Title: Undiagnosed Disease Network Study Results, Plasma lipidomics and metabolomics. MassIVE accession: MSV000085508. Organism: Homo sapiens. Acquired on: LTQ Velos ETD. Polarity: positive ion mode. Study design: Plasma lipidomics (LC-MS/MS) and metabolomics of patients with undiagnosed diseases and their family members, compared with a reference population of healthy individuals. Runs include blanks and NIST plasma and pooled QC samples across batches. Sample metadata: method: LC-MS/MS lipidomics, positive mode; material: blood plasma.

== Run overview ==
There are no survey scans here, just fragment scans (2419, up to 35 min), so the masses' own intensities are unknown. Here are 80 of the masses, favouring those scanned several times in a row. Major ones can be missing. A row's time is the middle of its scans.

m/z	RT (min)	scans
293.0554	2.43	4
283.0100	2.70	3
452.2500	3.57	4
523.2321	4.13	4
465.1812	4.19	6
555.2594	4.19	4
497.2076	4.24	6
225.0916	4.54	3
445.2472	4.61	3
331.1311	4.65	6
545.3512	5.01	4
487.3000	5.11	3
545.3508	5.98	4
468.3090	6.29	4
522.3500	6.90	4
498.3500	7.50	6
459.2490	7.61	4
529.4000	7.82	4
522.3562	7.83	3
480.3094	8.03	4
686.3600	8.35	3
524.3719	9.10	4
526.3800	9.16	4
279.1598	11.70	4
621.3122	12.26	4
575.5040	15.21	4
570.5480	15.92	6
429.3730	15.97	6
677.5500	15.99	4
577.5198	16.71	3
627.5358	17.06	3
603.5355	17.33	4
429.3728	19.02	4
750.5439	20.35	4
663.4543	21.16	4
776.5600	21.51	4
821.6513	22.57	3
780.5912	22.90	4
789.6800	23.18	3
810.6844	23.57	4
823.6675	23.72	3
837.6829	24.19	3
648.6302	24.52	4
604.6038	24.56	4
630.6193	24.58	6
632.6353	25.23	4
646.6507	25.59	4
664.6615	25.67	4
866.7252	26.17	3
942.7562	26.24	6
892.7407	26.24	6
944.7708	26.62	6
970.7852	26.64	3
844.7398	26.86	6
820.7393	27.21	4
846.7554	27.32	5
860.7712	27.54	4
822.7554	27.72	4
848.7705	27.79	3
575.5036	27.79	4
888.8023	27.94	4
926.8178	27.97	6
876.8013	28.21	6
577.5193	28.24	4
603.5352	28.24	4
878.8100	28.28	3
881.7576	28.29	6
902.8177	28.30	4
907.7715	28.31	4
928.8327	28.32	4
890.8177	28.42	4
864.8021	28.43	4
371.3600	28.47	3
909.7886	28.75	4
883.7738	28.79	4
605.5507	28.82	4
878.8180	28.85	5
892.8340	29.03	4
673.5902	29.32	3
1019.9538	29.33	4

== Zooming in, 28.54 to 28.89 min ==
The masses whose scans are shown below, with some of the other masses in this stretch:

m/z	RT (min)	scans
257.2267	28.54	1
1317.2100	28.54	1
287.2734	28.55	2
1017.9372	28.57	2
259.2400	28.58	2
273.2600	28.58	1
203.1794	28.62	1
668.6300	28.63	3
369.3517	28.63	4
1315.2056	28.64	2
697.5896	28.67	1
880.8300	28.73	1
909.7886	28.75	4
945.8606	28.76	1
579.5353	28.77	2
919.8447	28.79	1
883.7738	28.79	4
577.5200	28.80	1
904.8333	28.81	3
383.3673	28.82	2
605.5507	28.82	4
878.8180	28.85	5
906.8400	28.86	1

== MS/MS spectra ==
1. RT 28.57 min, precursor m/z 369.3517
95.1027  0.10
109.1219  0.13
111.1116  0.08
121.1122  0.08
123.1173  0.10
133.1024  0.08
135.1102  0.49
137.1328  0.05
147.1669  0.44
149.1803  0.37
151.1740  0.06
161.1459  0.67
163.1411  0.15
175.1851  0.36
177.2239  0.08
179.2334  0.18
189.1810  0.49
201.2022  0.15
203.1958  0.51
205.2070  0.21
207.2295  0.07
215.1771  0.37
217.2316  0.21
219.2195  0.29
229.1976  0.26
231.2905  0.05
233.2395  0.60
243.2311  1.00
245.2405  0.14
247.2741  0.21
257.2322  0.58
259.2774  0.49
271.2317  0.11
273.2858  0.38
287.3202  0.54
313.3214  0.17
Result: Composition C27H45+; not identified further. A better scan would help confirm this. Some main peaks are unassigned, so the spectrum may be mixed.

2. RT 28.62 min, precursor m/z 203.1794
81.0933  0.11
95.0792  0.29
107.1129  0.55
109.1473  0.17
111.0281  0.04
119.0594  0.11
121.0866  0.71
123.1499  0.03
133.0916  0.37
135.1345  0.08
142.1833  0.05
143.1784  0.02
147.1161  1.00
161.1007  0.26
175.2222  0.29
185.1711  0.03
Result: Best ion formula, uncertain: C15H23+. A better scan would help confirm this. Some main peaks are unassigned, so the spectrum may be mixed.

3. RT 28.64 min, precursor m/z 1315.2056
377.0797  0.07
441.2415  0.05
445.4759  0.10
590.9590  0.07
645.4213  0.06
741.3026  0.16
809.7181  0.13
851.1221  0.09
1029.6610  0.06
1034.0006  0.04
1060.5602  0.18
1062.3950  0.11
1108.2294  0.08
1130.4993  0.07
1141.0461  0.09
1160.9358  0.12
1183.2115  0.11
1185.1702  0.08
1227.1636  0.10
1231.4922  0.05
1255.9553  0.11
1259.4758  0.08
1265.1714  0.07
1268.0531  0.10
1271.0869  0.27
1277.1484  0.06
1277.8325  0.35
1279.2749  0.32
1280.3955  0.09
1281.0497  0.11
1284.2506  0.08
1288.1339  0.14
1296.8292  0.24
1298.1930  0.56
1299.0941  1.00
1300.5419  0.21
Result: Composition C90H156NO4+; not identified further. This ion alone may not settle the call. Some main peaks are unassigned, so the spectrum may be mixed.

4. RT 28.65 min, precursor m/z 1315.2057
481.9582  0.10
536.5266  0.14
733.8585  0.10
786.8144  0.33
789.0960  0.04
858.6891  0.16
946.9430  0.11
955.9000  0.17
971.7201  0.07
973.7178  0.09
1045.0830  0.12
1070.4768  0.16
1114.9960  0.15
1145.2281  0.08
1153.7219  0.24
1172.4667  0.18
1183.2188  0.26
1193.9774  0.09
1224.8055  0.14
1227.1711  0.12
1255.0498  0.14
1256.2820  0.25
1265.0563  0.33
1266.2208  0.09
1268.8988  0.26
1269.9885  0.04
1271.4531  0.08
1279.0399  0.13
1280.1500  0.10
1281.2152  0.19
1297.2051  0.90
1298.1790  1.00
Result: Composition C90H156NO4+; not identified further. This ion alone may not settle the call.

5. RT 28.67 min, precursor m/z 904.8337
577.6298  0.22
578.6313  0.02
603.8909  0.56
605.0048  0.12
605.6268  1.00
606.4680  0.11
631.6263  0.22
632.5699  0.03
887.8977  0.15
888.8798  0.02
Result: Best ion formula, uncertain: C57H110NO6+. (p = 0.79).
Fragment ions: 605.6268: C41H81O2+ | 577.6298: C40H81O+

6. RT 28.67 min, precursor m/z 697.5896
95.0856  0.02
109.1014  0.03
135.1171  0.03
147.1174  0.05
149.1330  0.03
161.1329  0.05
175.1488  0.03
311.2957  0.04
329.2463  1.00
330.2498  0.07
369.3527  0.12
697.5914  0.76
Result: Likely formula C47H78O2 ([M+Na]+, ion C47H78NaO2+). (p = 0.95).
Fragment ions: 697.5914: precursor | 369.3527: C27H45+ | 329.2463: C20H34NaO2+ | 161.1329: C12H17+ | 147.1174: C11H15+

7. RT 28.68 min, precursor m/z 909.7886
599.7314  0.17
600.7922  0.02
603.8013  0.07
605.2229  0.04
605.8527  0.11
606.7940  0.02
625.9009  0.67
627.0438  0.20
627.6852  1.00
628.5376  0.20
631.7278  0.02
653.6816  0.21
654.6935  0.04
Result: Composition C57H106NaO6+; not identified further. A better scan would help confirm this.

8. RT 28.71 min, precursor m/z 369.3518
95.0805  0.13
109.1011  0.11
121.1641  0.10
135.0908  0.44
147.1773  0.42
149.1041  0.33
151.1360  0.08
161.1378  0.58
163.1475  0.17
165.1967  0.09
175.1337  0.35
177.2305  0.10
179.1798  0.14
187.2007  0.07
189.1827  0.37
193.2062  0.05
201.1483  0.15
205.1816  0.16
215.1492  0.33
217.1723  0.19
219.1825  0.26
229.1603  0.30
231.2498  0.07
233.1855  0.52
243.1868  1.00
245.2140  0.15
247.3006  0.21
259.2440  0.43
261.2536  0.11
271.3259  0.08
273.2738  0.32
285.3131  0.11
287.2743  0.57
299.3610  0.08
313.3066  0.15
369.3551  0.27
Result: Composition C27H45+; not identified further. A better scan would help confirm this. Some main peaks are unassigned, so the spectrum may be mixed.

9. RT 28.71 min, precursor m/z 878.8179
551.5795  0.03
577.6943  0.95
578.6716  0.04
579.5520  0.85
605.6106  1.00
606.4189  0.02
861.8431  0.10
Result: Best ion formula, uncertain: C55H108NO6+. A better scan would help confirm this.

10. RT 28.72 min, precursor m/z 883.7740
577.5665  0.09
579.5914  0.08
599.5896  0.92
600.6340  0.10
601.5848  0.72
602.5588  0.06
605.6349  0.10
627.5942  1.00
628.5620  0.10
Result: Composition C55H104NaO6+; not identified further. A better scan would help confirm this.

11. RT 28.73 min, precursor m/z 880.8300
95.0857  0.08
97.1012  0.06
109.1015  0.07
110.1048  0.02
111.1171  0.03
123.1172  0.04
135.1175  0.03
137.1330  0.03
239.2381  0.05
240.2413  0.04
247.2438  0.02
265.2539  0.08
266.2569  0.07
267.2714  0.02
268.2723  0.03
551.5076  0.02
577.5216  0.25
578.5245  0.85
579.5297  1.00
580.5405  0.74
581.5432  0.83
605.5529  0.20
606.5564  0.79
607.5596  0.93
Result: Composition C55H110NO6+; not identified further. A better scan would help confirm this.

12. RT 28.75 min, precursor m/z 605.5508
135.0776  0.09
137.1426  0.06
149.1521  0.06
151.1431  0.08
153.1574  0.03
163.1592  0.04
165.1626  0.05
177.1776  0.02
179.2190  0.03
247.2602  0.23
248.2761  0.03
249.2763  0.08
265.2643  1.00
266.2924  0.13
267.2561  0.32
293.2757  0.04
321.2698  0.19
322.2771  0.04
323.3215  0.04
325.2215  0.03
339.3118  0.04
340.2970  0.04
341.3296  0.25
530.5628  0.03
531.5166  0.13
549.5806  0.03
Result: Composition C39H73O4+; not identified further. A better scan would help confirm this.

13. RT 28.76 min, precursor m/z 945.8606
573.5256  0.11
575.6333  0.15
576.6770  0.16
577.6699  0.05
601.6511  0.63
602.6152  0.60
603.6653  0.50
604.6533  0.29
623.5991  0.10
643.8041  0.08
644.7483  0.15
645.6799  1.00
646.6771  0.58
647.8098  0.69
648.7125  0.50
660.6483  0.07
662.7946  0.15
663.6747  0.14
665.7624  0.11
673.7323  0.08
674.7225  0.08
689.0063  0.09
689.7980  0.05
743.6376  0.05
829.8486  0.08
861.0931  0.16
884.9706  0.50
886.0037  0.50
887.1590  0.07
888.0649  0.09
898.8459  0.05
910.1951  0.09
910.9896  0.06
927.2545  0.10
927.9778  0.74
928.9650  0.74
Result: Best ion formula, uncertain: C59H113N2O6+. This ion alone may not settle the call.

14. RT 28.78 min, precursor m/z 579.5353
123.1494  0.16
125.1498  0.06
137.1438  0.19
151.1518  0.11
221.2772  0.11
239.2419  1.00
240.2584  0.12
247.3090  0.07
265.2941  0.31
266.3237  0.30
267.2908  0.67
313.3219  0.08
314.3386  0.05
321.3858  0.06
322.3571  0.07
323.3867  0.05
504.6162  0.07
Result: Composition C37H71O4+; not identified further. A better scan would help confirm this.

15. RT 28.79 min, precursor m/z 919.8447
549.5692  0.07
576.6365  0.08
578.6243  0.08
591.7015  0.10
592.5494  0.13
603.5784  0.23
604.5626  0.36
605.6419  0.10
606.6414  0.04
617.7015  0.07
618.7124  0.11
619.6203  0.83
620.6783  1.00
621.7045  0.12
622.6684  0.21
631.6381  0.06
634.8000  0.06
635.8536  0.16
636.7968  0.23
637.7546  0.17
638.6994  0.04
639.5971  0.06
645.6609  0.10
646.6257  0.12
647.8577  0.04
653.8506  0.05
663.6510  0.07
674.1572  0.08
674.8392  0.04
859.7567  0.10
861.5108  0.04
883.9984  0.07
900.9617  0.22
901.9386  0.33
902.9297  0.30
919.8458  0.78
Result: Best ion formula, uncertain: C57H111N2O6+. This ion alone may not settle the call.

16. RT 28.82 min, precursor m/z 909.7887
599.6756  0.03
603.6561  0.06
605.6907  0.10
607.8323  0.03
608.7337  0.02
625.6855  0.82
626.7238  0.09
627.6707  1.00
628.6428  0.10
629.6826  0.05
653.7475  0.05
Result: Composition C57H106NaO6+; not identified further. A better scan would help confirm this.

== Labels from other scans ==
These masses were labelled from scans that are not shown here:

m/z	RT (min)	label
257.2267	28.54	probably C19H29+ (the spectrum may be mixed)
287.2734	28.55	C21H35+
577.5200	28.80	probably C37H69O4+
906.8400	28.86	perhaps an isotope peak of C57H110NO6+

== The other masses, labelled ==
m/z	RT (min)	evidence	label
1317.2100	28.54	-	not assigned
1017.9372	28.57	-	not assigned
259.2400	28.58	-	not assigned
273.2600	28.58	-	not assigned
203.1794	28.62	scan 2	tentatively C15H23+ (the spectrum may be mixed)
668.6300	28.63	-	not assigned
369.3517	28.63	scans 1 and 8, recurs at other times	probably C27H45+ (the spectrum may be mixed) (perhaps background, or a peak's tail)
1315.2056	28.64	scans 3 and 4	probably C90H156NO4+ (the spectrum may be mixed)
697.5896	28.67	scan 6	probably C47H78O2 [M+Na]+
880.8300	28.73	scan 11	probably C55H110NO6+
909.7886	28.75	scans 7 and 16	probably C57H106NaO6+
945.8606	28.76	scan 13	tentatively C59H113N2O6+
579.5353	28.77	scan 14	probably C37H71O4+
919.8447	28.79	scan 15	tentatively C57H111N2O6+
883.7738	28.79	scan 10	probably C55H104NaO6+
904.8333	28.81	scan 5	tentatively C57H110NO6+
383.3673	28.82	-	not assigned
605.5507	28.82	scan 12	probably C39H73O4+
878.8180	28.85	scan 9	tentatively C55H108NO6+